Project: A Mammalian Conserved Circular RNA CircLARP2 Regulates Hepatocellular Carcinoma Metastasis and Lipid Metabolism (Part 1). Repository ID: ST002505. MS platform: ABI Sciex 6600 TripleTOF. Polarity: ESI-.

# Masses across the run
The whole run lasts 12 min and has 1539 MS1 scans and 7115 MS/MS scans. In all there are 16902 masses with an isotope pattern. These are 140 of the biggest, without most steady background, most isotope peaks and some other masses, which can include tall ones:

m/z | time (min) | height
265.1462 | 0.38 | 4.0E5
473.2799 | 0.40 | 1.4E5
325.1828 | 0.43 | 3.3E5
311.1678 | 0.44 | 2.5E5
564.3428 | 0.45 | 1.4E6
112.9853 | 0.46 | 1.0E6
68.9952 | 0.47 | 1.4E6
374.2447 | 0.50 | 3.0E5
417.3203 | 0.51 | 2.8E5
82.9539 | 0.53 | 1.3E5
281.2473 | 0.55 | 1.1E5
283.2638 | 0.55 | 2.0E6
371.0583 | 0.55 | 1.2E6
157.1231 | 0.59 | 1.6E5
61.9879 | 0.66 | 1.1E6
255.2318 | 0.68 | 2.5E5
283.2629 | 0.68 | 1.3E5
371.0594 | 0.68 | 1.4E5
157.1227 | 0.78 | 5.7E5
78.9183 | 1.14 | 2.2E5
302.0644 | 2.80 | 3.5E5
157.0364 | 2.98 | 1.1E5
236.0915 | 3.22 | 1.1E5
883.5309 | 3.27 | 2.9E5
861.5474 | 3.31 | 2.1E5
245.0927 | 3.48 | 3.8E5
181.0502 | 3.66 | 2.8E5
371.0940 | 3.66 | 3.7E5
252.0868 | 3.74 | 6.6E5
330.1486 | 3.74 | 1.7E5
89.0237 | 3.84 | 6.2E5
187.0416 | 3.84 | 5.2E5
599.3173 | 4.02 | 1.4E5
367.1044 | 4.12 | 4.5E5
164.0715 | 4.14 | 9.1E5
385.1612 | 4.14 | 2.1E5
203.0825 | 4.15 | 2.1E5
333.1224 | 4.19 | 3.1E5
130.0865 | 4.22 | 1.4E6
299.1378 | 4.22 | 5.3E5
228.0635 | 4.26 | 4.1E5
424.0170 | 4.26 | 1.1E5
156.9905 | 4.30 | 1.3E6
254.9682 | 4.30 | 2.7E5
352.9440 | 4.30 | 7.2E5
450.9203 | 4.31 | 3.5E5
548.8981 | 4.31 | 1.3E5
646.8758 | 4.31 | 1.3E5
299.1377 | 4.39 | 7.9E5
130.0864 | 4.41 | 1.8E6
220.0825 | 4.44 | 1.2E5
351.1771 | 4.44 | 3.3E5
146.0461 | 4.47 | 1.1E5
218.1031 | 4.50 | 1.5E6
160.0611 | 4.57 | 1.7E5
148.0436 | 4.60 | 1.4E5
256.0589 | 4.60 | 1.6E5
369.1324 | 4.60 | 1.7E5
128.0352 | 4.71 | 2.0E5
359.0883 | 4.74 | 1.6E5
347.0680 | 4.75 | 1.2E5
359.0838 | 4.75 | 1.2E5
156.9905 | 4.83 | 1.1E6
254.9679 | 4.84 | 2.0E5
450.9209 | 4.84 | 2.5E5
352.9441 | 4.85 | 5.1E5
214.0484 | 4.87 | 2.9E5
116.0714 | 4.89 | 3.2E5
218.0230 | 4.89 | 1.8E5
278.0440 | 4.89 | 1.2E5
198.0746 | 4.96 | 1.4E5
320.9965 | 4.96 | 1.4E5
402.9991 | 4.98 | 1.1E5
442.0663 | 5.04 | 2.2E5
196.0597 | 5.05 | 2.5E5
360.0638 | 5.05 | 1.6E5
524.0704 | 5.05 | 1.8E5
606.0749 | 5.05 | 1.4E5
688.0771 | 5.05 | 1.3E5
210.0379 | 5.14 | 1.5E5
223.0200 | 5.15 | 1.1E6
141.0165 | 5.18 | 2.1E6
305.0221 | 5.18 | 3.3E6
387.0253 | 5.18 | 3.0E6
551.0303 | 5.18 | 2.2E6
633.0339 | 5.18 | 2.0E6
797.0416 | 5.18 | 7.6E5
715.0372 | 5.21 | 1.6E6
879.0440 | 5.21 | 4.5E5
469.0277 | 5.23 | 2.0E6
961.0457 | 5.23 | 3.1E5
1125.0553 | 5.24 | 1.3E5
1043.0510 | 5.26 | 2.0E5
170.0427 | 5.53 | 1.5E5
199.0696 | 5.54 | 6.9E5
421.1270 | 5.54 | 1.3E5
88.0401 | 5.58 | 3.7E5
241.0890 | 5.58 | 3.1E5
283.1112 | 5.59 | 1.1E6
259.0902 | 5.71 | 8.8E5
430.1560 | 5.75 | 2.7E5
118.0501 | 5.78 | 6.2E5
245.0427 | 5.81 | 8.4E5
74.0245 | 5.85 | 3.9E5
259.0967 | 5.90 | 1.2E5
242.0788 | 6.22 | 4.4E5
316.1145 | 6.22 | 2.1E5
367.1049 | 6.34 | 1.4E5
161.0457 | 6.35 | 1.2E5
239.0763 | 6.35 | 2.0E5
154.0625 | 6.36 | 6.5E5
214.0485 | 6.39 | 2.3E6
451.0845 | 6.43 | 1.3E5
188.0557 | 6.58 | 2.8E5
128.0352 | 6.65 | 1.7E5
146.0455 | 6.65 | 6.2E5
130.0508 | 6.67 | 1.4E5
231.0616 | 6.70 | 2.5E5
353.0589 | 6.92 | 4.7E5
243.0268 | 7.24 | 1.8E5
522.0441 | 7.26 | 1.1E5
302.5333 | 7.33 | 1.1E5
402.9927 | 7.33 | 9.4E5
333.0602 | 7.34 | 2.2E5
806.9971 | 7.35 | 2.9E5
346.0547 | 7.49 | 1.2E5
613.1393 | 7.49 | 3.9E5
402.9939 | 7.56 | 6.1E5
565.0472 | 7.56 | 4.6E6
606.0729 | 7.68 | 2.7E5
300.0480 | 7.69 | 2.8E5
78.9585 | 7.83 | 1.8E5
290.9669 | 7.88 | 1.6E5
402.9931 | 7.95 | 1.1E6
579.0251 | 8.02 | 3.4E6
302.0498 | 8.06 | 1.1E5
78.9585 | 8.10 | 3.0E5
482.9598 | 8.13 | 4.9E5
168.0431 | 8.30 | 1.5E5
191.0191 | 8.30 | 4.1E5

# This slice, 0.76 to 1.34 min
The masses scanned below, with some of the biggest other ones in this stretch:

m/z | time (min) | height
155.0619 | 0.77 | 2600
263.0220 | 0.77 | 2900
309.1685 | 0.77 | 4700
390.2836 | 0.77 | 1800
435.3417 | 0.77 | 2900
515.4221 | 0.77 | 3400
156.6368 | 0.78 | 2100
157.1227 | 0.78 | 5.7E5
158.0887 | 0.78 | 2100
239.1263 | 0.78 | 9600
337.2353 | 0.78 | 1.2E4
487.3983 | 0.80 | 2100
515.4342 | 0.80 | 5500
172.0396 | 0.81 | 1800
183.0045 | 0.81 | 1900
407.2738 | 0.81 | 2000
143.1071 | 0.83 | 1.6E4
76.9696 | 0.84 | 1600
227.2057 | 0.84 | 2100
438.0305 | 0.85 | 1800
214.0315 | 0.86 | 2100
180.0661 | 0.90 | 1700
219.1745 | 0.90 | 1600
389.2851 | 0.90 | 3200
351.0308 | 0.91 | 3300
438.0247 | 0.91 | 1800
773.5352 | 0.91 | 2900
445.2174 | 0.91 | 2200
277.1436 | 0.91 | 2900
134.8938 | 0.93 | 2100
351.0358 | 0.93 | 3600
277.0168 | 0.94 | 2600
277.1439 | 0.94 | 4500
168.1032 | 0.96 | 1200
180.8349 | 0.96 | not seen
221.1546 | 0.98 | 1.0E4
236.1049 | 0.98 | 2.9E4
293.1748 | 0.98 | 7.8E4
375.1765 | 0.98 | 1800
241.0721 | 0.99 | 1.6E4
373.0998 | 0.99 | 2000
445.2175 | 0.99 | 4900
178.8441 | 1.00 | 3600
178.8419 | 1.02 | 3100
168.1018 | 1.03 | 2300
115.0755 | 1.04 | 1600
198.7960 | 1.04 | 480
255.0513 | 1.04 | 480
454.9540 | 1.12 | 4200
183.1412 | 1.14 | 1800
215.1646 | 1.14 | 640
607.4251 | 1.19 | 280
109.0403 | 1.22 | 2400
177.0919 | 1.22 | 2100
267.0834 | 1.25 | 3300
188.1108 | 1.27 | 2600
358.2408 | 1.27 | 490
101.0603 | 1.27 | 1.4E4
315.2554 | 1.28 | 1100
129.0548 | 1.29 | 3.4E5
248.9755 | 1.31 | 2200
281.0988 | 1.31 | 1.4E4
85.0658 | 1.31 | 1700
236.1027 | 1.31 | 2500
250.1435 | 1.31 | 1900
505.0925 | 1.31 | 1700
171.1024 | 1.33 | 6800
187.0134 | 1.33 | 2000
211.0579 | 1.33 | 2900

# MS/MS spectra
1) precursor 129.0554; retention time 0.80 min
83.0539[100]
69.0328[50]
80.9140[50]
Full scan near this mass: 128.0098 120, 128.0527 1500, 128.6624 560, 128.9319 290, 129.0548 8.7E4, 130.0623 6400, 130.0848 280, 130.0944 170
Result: The ion is C6H9O3-. Possibly formed in the source.

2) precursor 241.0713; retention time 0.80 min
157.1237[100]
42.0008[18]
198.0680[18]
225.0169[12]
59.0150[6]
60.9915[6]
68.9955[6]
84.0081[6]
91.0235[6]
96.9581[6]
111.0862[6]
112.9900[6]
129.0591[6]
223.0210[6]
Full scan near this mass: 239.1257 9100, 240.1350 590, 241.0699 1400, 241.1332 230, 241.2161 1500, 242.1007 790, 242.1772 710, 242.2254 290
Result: The ion is C12H9N4O2-. This scan alone may not settle the call. Much of the strong signal is not assigned to this ion. The spectrum may be mixed.

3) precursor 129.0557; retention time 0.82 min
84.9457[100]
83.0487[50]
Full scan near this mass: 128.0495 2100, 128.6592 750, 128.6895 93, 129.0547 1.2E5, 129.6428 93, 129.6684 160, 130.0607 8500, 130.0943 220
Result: Tentative composition C6H9O3-. Possibly formed in the source. Much of the strong signal is not assigned to this ion.

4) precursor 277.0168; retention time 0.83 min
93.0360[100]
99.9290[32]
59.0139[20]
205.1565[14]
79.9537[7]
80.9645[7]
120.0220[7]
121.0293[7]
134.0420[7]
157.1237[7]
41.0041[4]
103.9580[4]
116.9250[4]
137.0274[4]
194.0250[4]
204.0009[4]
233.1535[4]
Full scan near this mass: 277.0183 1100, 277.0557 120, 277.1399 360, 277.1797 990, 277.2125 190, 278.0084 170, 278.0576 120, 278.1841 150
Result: Tentative composition C13H9O5S-. This scan alone may not settle the call. The spectrum may be mixed.

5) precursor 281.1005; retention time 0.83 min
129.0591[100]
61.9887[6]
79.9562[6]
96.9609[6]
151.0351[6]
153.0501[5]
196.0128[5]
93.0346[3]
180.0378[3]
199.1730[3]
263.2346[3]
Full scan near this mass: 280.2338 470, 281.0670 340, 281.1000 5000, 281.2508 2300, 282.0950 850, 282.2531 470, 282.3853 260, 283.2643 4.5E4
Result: Appears at about the same time as scan 1, and together they fit one molecule, C6H10O3, as [M-H]- there and [2M+Na-2H]- here. Without that clue: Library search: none. Formula: undetermined.

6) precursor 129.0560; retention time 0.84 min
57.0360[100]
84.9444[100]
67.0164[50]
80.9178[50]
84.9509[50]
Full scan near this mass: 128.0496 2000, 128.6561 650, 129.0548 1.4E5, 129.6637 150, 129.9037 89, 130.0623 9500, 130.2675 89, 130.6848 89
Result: Tentative composition C6H9O3-. Possibly formed in the source. Much of the strong signal is not assigned to this ion.

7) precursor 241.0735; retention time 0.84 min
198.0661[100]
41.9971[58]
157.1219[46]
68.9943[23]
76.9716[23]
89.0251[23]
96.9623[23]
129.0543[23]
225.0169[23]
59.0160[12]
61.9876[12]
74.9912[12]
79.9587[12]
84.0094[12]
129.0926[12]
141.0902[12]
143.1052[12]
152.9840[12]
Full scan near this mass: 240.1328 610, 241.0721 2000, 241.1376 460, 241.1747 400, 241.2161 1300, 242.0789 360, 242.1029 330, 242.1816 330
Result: Tentative composition C12H9N4O2-. Much of the strong signal is not assigned to this ion. The spectrum may be mixed.

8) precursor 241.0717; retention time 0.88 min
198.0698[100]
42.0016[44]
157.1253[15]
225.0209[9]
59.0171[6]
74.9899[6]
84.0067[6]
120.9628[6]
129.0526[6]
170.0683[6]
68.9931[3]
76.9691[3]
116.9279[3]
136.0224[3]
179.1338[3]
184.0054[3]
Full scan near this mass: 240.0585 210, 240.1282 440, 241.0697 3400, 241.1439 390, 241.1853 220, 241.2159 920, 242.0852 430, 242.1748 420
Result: The ion is C12H9N4O2-. This scan alone may not settle the call. Much of the strong signal is not assigned to this ion.

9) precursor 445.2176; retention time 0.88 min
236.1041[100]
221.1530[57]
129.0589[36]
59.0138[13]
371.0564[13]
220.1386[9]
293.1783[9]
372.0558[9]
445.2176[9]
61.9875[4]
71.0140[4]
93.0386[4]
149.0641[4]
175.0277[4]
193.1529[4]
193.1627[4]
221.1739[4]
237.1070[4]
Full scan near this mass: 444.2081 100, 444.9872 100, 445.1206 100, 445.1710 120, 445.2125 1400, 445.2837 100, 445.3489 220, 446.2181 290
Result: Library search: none. Ranked ion formulas (unconfirmed): C24H33N2O4S-, score 0.11. By mass alone: 59.0138 C2H3O2-.

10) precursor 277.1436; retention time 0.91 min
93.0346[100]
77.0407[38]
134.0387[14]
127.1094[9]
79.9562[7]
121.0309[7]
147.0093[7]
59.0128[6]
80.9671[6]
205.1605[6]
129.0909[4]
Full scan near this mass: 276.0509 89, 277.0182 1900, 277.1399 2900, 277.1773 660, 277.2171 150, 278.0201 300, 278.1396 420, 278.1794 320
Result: Likely formula C16H22O4 ([M-H]-, ion C16H21O4-). Likely class: Benzene and substituted derivatives.
Annotated peaks:
  205.1605 C14H21O-
  121.0309 C7H5O2-
  93.0346 C6H5O-
  77.0407 C6H5-
  59.0128 C2H3O2-

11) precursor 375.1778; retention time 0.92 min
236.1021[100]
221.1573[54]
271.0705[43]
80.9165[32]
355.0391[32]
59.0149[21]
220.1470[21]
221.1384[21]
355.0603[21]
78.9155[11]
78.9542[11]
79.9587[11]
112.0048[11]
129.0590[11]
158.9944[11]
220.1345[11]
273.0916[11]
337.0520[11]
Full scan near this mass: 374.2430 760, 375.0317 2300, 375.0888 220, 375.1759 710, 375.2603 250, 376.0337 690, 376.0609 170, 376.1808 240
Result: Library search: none. Ranked ion formulas (unconfirmed): C17H31N2O3S2-, score 0.09. By mass alone: 112.0048 C4H2NO3-, 59.0149 C2H3O2-. The spectrum may be mixed.

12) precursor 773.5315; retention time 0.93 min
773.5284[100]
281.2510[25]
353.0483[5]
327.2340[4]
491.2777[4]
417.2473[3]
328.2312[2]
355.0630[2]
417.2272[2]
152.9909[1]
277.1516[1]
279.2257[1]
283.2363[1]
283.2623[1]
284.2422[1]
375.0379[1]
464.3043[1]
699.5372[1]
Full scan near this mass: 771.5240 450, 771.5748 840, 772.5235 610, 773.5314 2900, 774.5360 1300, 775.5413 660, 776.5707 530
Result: Likely formula C42H79O10P ([M-H]-, ion C42H78O10P-). Likely class: Glycerophospholipids.
Annotated peaks:
  773.5284 precursor
  491.2777 C24H44O8P-
  327.2340 C22H31O2-
  281.2510 C18H33O2-

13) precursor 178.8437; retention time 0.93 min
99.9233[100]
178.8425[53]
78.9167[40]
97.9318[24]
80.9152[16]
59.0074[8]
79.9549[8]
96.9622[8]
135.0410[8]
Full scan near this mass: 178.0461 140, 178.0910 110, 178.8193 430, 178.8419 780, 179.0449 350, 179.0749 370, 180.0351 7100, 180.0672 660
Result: Likely inorganic or metal-containing ion. The spectrum may be mixed.

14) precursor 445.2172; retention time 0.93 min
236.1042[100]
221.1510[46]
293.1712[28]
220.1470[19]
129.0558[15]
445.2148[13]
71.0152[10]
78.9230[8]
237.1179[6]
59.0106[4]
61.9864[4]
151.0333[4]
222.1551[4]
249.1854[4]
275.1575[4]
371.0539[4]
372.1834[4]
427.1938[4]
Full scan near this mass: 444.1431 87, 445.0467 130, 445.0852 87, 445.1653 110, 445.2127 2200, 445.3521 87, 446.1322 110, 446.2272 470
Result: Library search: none. Ranked ion formulas (unconfirmed): C24H33N2O4S-, score 0.14. By mass alone: 71.0152 C3H3O2-.

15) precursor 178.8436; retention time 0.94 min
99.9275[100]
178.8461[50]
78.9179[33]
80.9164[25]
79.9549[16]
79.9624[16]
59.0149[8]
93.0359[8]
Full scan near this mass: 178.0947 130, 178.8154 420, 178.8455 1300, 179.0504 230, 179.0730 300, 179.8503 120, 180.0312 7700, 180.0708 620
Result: Likely inorganic or metal-containing ion. The spectrum may be mixed.

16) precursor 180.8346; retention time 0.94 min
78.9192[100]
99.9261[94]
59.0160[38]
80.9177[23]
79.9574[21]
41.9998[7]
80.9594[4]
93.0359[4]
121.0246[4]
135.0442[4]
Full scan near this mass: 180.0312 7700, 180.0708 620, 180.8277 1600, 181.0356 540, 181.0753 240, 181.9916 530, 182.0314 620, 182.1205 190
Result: Likely inorganic or metal-containing ion.

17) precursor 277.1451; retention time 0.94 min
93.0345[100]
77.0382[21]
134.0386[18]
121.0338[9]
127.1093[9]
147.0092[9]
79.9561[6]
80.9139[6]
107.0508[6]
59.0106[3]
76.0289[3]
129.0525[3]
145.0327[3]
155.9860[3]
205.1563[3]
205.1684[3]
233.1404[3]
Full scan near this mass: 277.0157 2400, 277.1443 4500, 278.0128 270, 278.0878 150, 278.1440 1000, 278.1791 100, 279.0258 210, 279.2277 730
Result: [M-H]- of C16H22O4; a weak lead is MEHP, CCCCC(CC)COC(=O)c1ccccc1C(=O)O or something close to it. This scan alone may not settle the call.
Annotated peaks:
  107.0508 C7H7O-
  93.0345 C6H5O-
Chance of each structure for C16H22O4 [M-H]-:
  MEHP, CCCCC(CC)COC(=O)c1ccccc1C(=O)O 0.43
  Octyl hydrogen phthalate, CCCCCCCCOC(=O)c1ccccc1C(=O)O 0.18
  other 0.39

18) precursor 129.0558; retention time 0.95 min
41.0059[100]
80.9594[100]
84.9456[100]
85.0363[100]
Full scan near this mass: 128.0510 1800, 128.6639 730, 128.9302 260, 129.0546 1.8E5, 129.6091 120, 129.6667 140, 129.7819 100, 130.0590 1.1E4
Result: The ion is C6H9O3-. Much of the strong signal is not assigned to this ion.

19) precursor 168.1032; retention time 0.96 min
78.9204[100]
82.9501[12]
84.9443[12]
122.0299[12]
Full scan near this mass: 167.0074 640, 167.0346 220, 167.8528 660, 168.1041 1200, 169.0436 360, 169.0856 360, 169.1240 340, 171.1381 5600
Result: Tentative composition C9H14NO2-. Much of the strong signal is not assigned to this ion.

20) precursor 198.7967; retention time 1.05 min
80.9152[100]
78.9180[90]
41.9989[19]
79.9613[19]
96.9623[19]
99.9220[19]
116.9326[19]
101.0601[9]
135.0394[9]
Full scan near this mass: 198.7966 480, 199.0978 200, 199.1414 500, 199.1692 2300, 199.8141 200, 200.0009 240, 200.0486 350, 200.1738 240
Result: Likely inorganic or metal-containing ion. The spectrum may be mixed.

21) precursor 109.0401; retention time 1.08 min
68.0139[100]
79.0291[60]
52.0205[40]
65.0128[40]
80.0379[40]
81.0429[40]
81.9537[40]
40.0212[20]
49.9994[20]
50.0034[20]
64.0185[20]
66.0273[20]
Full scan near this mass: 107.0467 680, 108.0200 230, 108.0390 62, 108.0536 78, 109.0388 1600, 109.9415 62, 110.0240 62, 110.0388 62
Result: Tentative composition C5H5N2O-.
Annotated peaks:
  79.0291 C4H3N2-
  68.0139 C3H2NO-
  64.0185 C4H2N-
  52.0205 C3H2N-
  50.0034 C3N-
Chance of each structure for C5H6N2O [M-H]-:
  Imidazole-4-acetaldehyde, O=CCc1c[nH]cn1 0.12
  other 0.88

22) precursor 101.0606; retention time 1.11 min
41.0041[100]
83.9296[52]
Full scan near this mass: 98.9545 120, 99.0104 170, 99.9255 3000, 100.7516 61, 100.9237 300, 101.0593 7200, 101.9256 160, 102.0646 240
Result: Likely formula C5H10O2 ([M-H]-, ion C5H9O2-). This scan alone may not settle the call.
Annotated peaks:
  41.0041 C2HO-
Chance of each structure for C5H10O2 [M-H]-:
  isovalerate, CC(C)CC(=O)O 0.29
  Pivalic acid, CC(C)(C)C(=O)O 0.08
  other 0.63

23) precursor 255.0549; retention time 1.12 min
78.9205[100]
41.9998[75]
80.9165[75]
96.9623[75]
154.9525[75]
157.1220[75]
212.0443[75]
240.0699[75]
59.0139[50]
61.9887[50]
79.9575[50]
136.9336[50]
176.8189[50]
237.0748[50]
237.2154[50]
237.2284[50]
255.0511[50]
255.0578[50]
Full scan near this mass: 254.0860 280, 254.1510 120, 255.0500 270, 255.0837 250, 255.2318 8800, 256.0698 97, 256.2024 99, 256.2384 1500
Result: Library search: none. Formula: undetermined. By mass alone: 59.0139 C2H3O2-.

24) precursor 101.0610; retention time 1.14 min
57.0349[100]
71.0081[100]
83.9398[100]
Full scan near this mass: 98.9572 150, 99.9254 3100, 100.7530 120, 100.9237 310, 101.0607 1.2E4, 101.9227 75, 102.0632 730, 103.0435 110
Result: Likely formula C5H10O2 ([M-H]-, ion C5H9O2-). Much of the strong signal is not assigned to this ion.

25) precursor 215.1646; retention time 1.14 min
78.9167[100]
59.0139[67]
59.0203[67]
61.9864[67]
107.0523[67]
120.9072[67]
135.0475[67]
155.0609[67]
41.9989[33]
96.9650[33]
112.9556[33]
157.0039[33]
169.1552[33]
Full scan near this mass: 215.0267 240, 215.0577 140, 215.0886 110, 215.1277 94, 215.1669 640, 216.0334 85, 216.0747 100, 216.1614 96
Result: Tentative composition C12H23O3-. Much of the strong signal is not assigned to this ion. The spectrum may be mixed.

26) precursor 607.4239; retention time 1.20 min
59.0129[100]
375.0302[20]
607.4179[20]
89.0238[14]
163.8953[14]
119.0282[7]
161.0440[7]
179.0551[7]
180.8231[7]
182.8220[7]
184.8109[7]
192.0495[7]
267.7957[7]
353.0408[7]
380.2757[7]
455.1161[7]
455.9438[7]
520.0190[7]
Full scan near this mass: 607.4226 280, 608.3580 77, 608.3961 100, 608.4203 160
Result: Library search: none. Formula: undetermined. By mass alone: 89.0238 C3H5O3-, 59.0129 C2H3O2-.

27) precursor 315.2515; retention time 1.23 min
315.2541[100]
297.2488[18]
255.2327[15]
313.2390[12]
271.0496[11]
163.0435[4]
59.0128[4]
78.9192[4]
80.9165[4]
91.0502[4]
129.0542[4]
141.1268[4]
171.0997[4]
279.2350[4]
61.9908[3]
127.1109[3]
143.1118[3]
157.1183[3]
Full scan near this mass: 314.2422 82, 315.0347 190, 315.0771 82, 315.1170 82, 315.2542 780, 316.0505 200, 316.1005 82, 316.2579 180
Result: Tentative composition C18H35O4-. This scan alone may not settle the call.

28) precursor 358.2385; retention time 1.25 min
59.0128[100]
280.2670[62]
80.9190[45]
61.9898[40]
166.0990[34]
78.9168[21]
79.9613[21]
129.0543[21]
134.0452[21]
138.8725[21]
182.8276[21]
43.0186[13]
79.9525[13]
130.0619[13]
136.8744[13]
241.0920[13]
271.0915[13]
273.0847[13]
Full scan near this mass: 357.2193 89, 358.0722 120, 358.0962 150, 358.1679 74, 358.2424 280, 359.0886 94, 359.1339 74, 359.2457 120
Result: Tentative composition C22H32NO3-. Much of the strong signal is not assigned to this ion.

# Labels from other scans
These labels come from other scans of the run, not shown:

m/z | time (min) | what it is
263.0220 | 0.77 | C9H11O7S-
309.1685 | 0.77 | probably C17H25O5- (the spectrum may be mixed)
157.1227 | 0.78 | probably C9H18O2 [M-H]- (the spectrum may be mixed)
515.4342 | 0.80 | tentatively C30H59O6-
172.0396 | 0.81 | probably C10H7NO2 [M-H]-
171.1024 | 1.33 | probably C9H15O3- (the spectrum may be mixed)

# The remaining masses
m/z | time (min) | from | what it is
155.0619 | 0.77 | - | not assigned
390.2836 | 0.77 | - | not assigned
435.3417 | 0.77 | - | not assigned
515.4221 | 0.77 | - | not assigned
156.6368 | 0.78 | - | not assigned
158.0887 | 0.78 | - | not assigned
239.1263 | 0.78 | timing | probably [M-H+CH3COONa]- of the molecule that gives 157.1227 (C9H18O2)
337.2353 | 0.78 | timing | probably [2M+Na-2H]- of the molecule that gives 157.1227 (C9H18O2)
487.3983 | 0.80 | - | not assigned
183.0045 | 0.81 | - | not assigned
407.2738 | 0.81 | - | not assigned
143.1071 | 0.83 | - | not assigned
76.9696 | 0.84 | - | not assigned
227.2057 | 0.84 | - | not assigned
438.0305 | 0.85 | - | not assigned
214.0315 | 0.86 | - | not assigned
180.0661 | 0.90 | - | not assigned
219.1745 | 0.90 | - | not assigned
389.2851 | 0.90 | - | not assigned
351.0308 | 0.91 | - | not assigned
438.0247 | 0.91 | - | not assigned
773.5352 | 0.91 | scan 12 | probably C42H79O10P [M-H]-
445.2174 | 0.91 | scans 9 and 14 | not assigned
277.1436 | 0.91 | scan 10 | probably C16H22O4 [M-H]-
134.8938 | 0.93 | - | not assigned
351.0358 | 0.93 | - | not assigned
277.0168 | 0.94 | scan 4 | tentatively C13H9O5S- (the spectrum may be mixed)
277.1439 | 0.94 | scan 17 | tentatively MEHP or an isomer, C16H22O4 [M-H]-, usually a lab contaminant
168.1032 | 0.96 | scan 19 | tentatively C9H14NO2- (the spectrum may be mixed)
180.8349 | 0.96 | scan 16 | probably an inorganic or metal-containing ion (not in the survey scan, so doubtful)
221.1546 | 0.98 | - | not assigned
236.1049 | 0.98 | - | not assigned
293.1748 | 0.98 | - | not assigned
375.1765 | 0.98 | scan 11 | not assigned
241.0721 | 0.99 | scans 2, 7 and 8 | probably C12H9N4O2- (the spectrum may be mixed)
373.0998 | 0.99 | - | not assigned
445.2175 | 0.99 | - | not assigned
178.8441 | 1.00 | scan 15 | probably an inorganic or metal-containing ion
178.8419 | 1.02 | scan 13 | probably an inorganic or metal-containing ion
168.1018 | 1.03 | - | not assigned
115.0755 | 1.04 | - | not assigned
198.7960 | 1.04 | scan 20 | probably an inorganic or metal-containing ion
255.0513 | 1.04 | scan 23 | not assigned
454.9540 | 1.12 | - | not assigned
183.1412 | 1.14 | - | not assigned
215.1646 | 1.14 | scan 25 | tentatively C12H23O3- (the spectrum may be mixed)
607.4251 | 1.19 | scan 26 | not assigned
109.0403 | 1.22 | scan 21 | tentatively C5H5N2O-
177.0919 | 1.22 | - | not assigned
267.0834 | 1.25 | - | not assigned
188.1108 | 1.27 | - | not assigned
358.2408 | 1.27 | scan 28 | tentatively C22H32NO3- (the spectrum may be mixed)
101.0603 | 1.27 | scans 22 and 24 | probably C5H10O2 [M-H]-
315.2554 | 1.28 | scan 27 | tentatively C18H35O4-
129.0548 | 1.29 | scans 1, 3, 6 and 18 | probably C6H9O3-, which with 211.0579 and 281.0988 fits [M-H]- of C6H10O3
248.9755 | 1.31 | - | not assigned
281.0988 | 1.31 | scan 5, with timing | probably [2M+Na-2H]- of the molecule that gives 129.0548 (C6H10O3)
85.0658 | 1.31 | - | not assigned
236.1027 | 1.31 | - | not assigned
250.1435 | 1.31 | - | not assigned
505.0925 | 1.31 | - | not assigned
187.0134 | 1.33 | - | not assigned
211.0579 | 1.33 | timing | probably [M-H+CH3COONa]- of the molecule that gives 129.0548 (C6H10O3)

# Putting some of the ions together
- At 0.78 min, 3 masses probably come from one molecule, C9H18O2: 157.1227 [M-H]-, 239.1263 [M-H+CH3COONa]- and 337.2353 [2M+Na-2H]-.
- At 1.29 min, 3 masses probably come from one molecule, C6H10O3: 129.0548 [M-H]-, 211.0579 [M-H+CH3COONa]- and 281.0988 [2M+Na-2H]-.